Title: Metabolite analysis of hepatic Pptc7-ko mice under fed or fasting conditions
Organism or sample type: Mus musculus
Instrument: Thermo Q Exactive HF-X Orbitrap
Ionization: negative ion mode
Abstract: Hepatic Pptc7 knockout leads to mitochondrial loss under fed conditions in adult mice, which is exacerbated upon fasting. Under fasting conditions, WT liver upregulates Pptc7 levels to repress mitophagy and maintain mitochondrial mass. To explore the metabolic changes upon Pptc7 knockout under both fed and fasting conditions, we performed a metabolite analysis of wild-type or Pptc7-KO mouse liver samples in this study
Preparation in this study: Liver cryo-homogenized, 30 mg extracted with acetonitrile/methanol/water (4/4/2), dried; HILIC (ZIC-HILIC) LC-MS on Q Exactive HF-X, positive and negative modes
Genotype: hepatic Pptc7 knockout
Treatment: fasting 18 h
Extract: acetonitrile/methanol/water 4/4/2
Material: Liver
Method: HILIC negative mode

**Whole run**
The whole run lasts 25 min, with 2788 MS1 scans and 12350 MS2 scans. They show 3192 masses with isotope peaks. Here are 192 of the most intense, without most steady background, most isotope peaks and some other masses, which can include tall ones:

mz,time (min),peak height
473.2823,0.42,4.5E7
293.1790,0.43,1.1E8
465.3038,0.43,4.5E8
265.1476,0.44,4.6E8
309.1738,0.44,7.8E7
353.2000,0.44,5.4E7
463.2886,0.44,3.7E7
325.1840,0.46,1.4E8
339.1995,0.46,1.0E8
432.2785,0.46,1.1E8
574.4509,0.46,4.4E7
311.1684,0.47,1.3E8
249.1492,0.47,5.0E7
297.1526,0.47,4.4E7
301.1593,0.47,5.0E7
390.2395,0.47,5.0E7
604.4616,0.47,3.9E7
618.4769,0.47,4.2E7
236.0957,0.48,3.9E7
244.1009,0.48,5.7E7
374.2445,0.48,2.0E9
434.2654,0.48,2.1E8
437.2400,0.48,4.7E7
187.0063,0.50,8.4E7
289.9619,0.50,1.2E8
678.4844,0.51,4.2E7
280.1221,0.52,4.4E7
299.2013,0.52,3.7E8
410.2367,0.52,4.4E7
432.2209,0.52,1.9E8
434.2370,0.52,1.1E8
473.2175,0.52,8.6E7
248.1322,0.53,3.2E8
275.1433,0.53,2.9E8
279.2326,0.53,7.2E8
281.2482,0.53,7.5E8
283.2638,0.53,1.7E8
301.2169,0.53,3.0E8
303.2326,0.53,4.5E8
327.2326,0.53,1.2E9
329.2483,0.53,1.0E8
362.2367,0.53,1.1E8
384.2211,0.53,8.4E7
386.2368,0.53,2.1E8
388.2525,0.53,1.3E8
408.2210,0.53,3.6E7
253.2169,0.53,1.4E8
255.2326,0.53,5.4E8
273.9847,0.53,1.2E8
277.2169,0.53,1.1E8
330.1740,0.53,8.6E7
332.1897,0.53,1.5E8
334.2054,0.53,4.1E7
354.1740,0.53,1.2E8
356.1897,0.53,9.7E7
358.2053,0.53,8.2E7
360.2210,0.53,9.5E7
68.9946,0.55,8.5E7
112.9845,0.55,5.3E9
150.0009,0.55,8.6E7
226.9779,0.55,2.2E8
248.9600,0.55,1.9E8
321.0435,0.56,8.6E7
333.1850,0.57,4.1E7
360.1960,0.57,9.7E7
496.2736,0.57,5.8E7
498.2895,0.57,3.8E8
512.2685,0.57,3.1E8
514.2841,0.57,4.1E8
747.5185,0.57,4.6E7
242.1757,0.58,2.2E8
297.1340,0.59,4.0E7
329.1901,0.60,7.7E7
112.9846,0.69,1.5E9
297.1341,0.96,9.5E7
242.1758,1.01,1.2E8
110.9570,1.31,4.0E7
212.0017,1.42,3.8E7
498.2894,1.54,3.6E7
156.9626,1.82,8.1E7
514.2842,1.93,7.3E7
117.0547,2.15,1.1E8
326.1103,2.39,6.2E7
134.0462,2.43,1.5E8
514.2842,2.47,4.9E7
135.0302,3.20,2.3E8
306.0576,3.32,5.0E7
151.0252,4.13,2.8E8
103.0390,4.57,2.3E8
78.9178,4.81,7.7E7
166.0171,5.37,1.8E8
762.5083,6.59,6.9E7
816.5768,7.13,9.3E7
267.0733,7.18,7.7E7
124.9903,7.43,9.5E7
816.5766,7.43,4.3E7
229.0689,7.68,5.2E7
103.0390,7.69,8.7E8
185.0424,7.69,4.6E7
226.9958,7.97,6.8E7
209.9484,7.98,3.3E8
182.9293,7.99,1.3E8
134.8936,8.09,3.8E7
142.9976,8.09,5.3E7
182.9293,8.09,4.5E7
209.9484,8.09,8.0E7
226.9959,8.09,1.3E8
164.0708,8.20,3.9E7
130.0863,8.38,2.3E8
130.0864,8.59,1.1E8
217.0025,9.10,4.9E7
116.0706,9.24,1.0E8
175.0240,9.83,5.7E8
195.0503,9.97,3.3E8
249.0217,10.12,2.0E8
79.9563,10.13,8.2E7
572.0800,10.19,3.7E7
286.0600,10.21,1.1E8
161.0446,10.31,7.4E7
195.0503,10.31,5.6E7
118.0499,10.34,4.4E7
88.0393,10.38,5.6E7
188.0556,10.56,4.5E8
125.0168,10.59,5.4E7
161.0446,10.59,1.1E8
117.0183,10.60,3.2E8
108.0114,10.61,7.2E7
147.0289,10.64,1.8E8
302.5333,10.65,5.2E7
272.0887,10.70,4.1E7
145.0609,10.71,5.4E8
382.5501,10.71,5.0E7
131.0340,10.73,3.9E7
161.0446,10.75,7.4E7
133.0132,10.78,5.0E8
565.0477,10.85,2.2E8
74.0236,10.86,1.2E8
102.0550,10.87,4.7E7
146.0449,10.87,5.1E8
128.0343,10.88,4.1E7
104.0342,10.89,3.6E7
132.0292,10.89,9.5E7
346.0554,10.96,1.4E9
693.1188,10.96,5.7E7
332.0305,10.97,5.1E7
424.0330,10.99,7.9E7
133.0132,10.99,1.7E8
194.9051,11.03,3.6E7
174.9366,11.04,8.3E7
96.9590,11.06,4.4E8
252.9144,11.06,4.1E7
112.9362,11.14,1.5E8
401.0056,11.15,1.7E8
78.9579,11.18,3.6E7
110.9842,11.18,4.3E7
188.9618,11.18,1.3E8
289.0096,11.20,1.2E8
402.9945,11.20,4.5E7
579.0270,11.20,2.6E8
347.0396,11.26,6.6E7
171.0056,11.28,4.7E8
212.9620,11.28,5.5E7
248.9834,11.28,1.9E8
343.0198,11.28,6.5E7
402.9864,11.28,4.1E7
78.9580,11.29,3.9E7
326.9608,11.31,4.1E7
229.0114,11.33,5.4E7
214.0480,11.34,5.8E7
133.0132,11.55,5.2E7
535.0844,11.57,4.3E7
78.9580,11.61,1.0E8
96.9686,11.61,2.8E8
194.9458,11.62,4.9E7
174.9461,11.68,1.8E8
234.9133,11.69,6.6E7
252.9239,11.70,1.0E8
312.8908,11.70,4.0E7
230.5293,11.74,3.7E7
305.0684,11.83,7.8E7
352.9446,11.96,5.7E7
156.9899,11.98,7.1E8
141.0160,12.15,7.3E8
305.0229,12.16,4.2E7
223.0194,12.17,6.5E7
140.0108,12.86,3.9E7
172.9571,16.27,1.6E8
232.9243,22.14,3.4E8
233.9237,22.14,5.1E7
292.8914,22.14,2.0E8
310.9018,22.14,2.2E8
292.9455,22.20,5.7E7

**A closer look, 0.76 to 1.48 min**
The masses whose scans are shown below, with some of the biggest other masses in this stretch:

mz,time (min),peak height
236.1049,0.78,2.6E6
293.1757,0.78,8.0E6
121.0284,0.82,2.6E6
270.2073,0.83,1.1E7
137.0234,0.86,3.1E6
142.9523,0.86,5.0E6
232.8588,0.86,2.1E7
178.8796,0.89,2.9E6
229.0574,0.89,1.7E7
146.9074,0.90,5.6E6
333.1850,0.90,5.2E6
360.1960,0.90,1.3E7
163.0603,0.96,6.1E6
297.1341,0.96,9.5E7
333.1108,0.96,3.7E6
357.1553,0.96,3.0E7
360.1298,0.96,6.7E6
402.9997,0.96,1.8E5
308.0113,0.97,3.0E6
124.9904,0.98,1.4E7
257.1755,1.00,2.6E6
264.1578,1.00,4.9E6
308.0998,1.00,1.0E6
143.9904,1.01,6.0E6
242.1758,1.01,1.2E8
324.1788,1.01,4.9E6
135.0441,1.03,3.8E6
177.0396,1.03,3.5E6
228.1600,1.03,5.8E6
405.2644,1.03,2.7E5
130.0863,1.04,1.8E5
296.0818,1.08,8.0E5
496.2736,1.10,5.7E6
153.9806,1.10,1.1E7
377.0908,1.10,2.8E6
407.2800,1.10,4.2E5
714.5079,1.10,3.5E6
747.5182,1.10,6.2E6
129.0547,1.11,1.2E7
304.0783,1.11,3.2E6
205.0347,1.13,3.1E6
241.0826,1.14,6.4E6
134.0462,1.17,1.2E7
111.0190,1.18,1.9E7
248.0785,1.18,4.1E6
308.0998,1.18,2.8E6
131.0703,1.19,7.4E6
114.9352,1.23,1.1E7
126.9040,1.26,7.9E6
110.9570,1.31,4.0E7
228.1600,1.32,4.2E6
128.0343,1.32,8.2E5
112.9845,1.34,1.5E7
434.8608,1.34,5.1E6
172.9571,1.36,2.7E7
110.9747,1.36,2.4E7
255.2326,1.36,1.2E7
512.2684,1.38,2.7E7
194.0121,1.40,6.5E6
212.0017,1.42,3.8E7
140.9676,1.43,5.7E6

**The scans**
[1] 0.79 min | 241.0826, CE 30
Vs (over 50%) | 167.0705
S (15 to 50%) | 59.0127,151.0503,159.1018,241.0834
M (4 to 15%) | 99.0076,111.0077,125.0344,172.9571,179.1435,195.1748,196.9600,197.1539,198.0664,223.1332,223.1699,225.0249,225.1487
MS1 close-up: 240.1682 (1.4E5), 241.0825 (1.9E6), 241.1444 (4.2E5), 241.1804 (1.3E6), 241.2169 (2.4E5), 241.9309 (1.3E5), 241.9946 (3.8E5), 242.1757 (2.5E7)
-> [M-H]- of C10H14N2O5; best candidate, uncertain: Thymidine, Cc1cn(C2CC(O)C(CO)O2)c(=O)[nH]c1=O. Estimated probability 0.57. The spectrum may be mixed.
Peak assignments:
- 59.0127 C2H3O2- (C8H10N2O3 lost)
- 99.0076 C4H3O3- (C6H10N2O2 lost)
- 111.0077 C5H3O3- (C5H10N2O2 lost)
- 125.0344 C5H5N2O2- (C5H8O3 lost)
- 151.0503 C7H7N2O2- (C3H6O3 lost)
- 167.0705 C9H11O3- (CH2N2O2 lost)
- 241.0834 C10H13N2O5- precursor
Structure candidates for C10H14N2O5 [M-H]-, most likely first:
- 0.57 Thymidine, Cc1cn(C2CC(O)C(CO)O2)c(=O)[nH]c1=O
- 0.03 COc1ccn(C2CC(O)C(CO)O2)c(=O)n1
- 0.40 not listed

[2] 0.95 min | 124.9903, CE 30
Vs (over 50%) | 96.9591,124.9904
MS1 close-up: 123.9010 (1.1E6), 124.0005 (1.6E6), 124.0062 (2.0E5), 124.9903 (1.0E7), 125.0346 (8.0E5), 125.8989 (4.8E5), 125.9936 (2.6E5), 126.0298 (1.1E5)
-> Ion C2H5O4S-, likely [M-H]- of C2H6O4S; structure open. A better scan would help confirm this. Estimated probability 0.76.
Peak assignments:
- 96.9591 HO4S- (C2H4 lost)
- 124.9904 C2H5O4S- precursor
Structure candidates for C2H6O4S [M-H]-, most likely first:
- 0.39 Isethionic acid, O=S(=O)(O)CCO
- 0.15 Ethyl sulfate, CCOS(=O)(=O)O
- 0.46 not listed

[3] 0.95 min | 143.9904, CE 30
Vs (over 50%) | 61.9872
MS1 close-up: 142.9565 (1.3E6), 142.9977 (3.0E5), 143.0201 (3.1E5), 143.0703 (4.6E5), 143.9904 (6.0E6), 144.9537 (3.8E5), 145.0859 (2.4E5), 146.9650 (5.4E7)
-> Likely inorganic or metal-containing ion. Estimated probability 0.65.

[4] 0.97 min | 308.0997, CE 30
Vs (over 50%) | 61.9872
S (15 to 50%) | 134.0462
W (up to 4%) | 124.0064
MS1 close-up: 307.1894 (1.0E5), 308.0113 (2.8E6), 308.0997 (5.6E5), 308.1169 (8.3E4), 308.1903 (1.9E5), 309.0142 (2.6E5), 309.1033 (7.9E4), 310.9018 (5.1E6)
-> Ion formula probably C12H14N5O5-. Estimated probability 0.75. The spectrum may be mixed.
Peak assignments:
- 134.0462 C5H4N5- (C7H10O5 lost)

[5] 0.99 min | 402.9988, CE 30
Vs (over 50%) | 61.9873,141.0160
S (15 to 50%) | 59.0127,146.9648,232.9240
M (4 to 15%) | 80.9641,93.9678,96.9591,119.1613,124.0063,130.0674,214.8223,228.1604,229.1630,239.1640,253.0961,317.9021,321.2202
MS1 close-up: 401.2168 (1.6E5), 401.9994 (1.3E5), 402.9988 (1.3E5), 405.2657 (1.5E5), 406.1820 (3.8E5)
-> Reads as salt cluster ion (C8H15O12PNa3-). Estimated probability 0.97.

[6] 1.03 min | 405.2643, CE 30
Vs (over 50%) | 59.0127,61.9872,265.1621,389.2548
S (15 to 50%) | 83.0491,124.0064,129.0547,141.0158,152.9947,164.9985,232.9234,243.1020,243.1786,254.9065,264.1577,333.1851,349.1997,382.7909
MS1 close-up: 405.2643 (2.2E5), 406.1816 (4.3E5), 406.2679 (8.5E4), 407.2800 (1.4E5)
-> Ion formula probably C24H37O5-. Some main peaks are unassigned, so the spectrum may be mixed.

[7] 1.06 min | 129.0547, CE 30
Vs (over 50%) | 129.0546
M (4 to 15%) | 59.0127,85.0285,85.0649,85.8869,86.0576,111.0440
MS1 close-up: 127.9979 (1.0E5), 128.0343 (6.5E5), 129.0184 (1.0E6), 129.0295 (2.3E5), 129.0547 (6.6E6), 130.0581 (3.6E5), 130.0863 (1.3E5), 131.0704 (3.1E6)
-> Ion formula C6H9O3-; adduct and structure open. Estimated probability 0.91.
Peak assignments:
- 59.0127 C2H3O2- (C4H6O lost)
- 85.0285 C4H5O2- (C2H4O lost)
- 85.0649 C5H9O- (CO2 lost)
- 111.0440 C6H7O2- (H2O lost)
- 129.0546 C6H9O3- precursor

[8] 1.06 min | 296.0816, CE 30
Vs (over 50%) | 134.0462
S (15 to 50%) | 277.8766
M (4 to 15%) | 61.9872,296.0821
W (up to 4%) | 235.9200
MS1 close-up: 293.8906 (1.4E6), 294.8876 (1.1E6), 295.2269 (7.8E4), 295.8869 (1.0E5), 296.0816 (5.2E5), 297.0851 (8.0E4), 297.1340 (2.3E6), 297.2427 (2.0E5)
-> Tentatively 5'-methylthioadenosine, CSCC1OC(n2cnc3c(N)ncnc32)C(O)C1O or a related isomer (C11H15N5O3S, [M-H]-). Estimated probability 0.62.
Peak assignments:
- 134.0462 C5H4N5- (C6H10O3S lost)
- 296.0821 C11H14N5O3S- precursor
Structure candidates for C11H15N5O3S [M-H]-, most likely first:
- 0.39 5'-methylthioadenosine, CSCC1OC(n2cnc3c(N)ncnc32)C(O)C1O
- 0.61 not listed

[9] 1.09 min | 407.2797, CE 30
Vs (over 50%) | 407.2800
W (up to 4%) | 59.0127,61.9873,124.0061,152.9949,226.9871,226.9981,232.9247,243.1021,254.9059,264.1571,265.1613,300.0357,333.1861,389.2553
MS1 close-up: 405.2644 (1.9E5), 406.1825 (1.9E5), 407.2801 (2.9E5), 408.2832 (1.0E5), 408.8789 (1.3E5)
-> Ion formula probably C24H39O5-. A better scan would help confirm this.

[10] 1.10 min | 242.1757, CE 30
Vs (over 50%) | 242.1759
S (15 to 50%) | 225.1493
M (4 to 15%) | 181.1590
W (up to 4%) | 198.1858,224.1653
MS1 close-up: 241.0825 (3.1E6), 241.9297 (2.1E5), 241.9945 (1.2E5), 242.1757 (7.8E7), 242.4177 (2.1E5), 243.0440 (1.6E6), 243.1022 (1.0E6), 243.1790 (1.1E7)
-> Ion C13H24NO3-, likely [M-H]- of C13H25NO3; structure open. Estimated probability 1.00. Class: Fatty Acyls.
Peak assignments:
- 181.1590 C12H21O- (CH3NO2 lost)
- 224.1653 C13H22NO2- (H2O lost)
- 225.1493 C13H21O3- (NH3 lost)
- 242.1759 C13H24NO3- precursor
Structure candidates for C13H25NO3 [M-H]-, most likely first:
- 0.17 13-amino-13-oxotridecanoic acid, NC(=O)CCCCCCCCCCCC(=O)O (in silico)
- 0.83 not listed

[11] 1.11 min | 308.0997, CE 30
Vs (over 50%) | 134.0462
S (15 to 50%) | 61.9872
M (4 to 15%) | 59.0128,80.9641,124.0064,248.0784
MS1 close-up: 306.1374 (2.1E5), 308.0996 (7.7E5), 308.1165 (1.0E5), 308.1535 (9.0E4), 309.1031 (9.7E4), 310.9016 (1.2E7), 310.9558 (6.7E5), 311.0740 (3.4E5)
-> Ion formula C12H14N5O5-; adduct and structure open. Estimated probability 0.99.
Peak assignments:
- 59.0128 C2H3O2-
- 134.0462 C5H4N5- (C7H10O5 lost)

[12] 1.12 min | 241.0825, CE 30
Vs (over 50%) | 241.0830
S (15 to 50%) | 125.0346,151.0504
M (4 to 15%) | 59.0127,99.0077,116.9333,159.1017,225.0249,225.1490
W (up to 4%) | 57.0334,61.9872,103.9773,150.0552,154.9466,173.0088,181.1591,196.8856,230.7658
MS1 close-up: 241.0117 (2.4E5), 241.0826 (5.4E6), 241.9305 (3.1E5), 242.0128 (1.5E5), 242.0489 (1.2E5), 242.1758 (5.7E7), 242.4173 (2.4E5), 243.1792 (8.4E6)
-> Ion formula C10H13N2O5-; adduct and structure open. Estimated probability 1.00. Class: Pyrimidine nucleosides.
Peak assignments:
- 57.0334 C3H5O- (C7H8N2O4 lost)
- 59.0127 C2H3O2- (C8H10N2O3 lost)
- 99.0077 C4H3O3- (C6H10N2O2 lost)
- 125.0346 C5H5N2O2- (C5H8O3 lost)
- 150.0552 C8H8NO2- (C2H5NO3 lost)
- 151.0504 C7H7N2O2- (C3H6O3 lost)
- 241.0830 C10H13N2O5- precursor

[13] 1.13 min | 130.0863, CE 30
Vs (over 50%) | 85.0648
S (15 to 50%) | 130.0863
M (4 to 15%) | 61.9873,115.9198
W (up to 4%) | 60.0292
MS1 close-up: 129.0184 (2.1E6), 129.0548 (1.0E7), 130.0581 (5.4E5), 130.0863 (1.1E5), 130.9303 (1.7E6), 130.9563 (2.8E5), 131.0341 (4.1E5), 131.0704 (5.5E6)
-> Ion formula probably C6H12NO2-. Estimated probability 0.89. The spectrum may be mixed.
Peak assignments:
- 85.0648 C5H9O- (CH3NO lost)
- 130.0863 C6H12NO2- precursor

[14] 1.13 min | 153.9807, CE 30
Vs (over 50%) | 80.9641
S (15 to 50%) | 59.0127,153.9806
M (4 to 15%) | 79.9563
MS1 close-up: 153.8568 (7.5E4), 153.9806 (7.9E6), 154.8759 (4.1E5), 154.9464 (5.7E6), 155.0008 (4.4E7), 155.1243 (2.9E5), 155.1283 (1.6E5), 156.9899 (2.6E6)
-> Ion C2H4NO5S-, likely [M-H]- of C2H5NO5S; structure open. Estimated probability 0.77.
Peak assignments:
- 59.0127 C2H3O2- (HNO3S lost)
- 80.9641 HO3S- (C2H3NO2 lost)
- 153.9806 C2H4NO5S- precursor
Structure candidates for C2H5NO5S [M-H]-, most likely first:
- 0.09 [(Z)-2-hydroxyethenyl] N-hydroxysulfamate, O=S(=O)(NO)OC=CO
- 0.07 2-amino-2-sulfoacetic acid, NC(C(=O)O)S(=O)(=O)O
- 0.07 3-(aminomethyl)dioxirane-3-sulfonic acid, NCC1(S(=O)(=O)O)OO1
- 0.06 (2-amino-2-oxoethyl) hydrogen sulfate, NC(=O)COS(=O)(=O)O
- 0.04 2-amino-1-hydroxy-2-oxoethanesulfonic acid, NC(=O)C(O)S(=O)(=O)O
- 0.67 not listed

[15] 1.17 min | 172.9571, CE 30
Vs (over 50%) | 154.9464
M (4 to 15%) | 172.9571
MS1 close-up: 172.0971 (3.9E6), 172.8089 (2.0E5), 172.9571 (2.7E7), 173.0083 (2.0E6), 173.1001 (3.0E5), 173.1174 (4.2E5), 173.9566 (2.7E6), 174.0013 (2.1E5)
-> Likely inorganic or metal-containing ion. Estimated probability 0.80.

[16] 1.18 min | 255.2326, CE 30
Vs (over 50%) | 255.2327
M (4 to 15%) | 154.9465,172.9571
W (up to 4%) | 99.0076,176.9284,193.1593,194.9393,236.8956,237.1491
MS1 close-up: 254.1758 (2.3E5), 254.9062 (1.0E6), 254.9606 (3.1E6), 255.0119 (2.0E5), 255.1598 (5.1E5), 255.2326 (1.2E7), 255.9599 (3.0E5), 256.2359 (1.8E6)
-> Ion C16H31O2-, likely [M-H]- of C16H32O2; structure open.

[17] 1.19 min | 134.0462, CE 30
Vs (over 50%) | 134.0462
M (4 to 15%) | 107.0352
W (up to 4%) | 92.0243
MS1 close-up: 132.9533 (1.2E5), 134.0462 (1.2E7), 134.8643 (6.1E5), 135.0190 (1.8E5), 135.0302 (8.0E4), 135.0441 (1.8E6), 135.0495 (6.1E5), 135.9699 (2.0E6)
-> [M-H]- of C5H5N5; best candidate, uncertain: Adenine, Nc1nc[nH]c2ncnc1-2. A better scan would help confirm this. Estimated probability 0.54.
Peak assignments:
- 92.0243 C4H2N3- (CH2N2 lost)
- 107.0352 C4H3N4- (HCN lost)
- 134.0462 C5H4N5- precursor
Structure candidates for C5H5N5 [M-H]-, most likely first:
- 0.54 Adenine, Nc1nc[nH]c2ncnc1-2
- 0.11 1H-Pyrazolo[3,4-d]pyrimidin-4-amine, Nc1ncnc2[nH]ncc12
- 0.03 1,6-dihydroimidazo[4,5-e][1,2,4]triazepine, C1=NNC=Nc2nc[nH]c21
- 0.32 not listed

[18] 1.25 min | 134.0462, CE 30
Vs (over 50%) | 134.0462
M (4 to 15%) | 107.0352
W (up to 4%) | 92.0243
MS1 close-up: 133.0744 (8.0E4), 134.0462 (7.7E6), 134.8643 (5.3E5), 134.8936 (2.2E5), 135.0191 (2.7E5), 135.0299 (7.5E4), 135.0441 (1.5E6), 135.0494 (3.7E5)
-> [M-H]- of C5H5N5; best candidate, uncertain: Adenine, Nc1nc[nH]c2ncnc1-2. A better scan would help confirm this. Estimated probability 0.54.
Peak assignments:
- 92.0243 C4H2N3- (CH2N2 lost)
- 107.0352 C4H3N4- (HCN lost)
- 134.0462 C5H4N5- precursor
Structure candidates for C5H5N5 [M-H]-, most likely first:
- 0.54 Adenine, Nc1nc[nH]c2ncnc1-2
- 0.11 1H-Pyrazolo[3,4-d]pyrimidin-4-amine, Nc1ncnc2[nH]ncc12
- 0.03 1,6-dihydroimidazo[4,5-e][1,2,4]triazepine, C1=NNC=Nc2nc[nH]c21
- 0.32 not listed

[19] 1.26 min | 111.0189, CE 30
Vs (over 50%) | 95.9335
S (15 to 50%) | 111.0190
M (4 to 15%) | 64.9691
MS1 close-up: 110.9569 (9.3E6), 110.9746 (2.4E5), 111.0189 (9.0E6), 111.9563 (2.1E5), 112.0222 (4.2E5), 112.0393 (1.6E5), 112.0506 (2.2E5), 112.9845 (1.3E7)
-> Likely inorganic or metal-containing ion. Estimated probability 0.80. The spectrum may be mixed.

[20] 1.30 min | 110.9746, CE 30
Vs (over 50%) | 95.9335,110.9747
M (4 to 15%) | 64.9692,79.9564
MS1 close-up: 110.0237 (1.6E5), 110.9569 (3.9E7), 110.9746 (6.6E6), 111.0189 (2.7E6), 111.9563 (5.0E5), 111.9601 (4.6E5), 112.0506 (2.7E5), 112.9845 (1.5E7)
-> Likely inorganic or metal-containing ion. Estimated probability 0.80. The spectrum may be mixed.

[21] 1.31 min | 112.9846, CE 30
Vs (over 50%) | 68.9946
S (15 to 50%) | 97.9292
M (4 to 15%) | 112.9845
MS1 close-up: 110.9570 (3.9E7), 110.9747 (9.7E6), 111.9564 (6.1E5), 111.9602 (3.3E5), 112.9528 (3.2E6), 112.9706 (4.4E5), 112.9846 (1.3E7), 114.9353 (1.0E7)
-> [M-H]- of C2HF3O2, probably Trifluoroacetic acid, O=C(O)C(F)(F)F. Estimated probability 0.82. Class: Carboxylic acids and derivatives.
Peak assignments:
- 68.9946 CF3- (CO2 lost)
- 112.9845 C2F3O2- precursor
Structure candidates for C2HF3O2 [M-H]-, most likely first:
- 0.82 Trifluoroacetic acid, O=C(O)C(F)(F)F
- 0.18 not listed

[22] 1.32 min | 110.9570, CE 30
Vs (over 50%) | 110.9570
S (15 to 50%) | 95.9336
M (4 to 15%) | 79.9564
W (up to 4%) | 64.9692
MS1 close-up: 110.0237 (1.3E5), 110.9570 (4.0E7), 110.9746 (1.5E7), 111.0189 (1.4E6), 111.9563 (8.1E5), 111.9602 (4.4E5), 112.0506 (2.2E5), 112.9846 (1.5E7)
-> [M-H]- of CH4O2S2; best candidate, uncertain: (sulfanylsulfonyl)methane, CS(=O)(=O)S. Estimated probability 0.53. Class: Sulfonyls.
Peak assignments:
- 64.9692 HO2S- (CH2S lost)
- 110.9570 CH3O2S2- precursor
Structure candidates for CH4O2S2 [M-H]-, most likely first:
- 0.53 (sulfanylsulfonyl)methane, CS(=O)(=O)S
- 0.14 sulfinosulfanylmethane, CSS(=O)O
- 0.33 not listed

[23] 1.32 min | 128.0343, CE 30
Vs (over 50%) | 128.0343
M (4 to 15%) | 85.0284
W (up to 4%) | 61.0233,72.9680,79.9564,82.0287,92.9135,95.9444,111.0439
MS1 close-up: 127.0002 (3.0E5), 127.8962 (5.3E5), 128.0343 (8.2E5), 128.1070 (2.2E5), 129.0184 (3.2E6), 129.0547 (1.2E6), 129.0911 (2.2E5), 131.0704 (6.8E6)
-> Ion formula C5H6NO3-; adduct and structure open. A better scan would help confirm this. The spectrum may be mixed.

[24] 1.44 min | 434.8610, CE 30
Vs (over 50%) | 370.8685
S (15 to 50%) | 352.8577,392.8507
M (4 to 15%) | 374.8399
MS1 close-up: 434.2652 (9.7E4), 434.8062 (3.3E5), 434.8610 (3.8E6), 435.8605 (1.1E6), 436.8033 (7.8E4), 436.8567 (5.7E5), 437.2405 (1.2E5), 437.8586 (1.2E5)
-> Likely inorganic or metal-containing ion. Estimated probability 0.80.

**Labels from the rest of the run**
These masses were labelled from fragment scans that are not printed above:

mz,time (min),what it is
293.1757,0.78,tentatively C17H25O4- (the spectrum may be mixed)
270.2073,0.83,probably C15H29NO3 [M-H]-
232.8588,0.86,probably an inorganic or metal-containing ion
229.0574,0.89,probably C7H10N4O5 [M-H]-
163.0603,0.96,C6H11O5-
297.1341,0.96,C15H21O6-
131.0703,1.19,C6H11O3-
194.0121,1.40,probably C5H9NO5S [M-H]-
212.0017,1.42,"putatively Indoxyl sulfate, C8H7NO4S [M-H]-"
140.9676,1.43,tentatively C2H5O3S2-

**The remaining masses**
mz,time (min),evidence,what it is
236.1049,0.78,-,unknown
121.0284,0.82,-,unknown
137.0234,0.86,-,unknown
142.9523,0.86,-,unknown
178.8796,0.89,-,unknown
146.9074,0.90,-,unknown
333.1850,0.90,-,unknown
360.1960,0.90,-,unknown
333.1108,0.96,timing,probably [M+Cl]- of the molecule that gives 297.1341 (C15H22O6)
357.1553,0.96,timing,probably [M+CH3COO]- of the molecule that gives 297.1341 (C15H22O6)
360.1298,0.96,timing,probably [M+NO3]- of the molecule that gives 297.1341 (C15H22O6)
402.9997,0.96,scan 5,probably a salt cluster ion
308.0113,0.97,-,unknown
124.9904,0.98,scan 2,probably C2H6O4S [M-H]-
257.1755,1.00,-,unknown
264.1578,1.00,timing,probably [M+Na-2H]- of the molecule that gives 242.1758 (C13H25NO3)
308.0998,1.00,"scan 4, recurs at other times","tentatively C12H14N5O5- (the spectrum may be mixed) (perhaps background, or a peak's tail)"
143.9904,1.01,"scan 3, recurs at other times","probably an inorganic or metal-containing ion (perhaps background, or a peak's tail)"
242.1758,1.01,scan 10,probably C13H25NO3 [M-H]-
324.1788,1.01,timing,probably [M-H+CH3COONa]- of the molecule that gives 242.1758 (C13H25NO3)
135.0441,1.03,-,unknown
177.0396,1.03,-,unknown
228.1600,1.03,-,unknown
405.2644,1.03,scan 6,tentatively C24H37O5- (the spectrum may be mixed)
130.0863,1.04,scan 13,tentatively C6H12NO2- (the spectrum may be mixed)
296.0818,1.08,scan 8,"tentatively 5'-methylthioadenosine or an isomer, C11H15N5O3S [M-H]-"
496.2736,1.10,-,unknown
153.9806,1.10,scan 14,probably C2H5NO5S [M-H]-
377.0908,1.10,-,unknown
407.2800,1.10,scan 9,tentatively C24H39O5-
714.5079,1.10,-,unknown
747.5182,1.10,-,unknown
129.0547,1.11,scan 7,C6H9O3-
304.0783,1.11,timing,probably [M+NO3]- of the molecule that gives 241.0826 (tentatively Thymidine)
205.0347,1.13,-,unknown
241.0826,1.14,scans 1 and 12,"tentatively Thymidine, C10H14N2O5 [M-H]- (the spectrum may be mixed)"
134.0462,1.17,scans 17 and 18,"tentatively Adenine, C5H5N5 [M-H]-"
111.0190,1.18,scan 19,probably an inorganic or metal-containing ion
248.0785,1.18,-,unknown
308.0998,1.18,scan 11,C12H14N5O5-
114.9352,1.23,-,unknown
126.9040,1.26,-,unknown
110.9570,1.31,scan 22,"tentatively (sulfanylsulfonyl)methane, CH4O2S2 [M-H]-"
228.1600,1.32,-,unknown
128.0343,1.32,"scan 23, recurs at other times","probably C5H6NO3- (the spectrum may be mixed) (perhaps background, or a peak's tail)"
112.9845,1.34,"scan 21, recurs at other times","likely Trifluoroacetic acid, C2HF3O2 [M-H]-, usually a lab contaminant (perhaps background, or a peak's tail)"
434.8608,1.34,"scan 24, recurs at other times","probably an inorganic or metal-containing ion (perhaps background, or a peak's tail)"
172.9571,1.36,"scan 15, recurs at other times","probably an inorganic or metal-containing ion (perhaps background, or a peak's tail)"
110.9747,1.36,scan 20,probably an inorganic or metal-containing ion
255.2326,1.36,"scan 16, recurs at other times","probably C16H32O2 [M-H]- (perhaps background, or a peak's tail)"
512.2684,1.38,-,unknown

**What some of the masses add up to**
- At 0.96 min, 4 masses probably come from one molecule, C15H22O6: 297.1341 [M-H]-, 357.1553 [M+CH3COO]-, 333.1108 [M+Cl]- and 360.1298 [M+NO3]-.
- At 1.01 min, 3 masses probably come from one molecule, C13H25NO3: 242.1758 [M-H]-, 264.1578 [M+Na-2H]- and 324.1788 [M-H+CH3COONa]-.
- At 1.14 min, 2 masses probably come from one molecule, tentatively Thymidine (C10H14N2O5): 241.0826 [M-H]- and 304.0783 [M+NO3]-.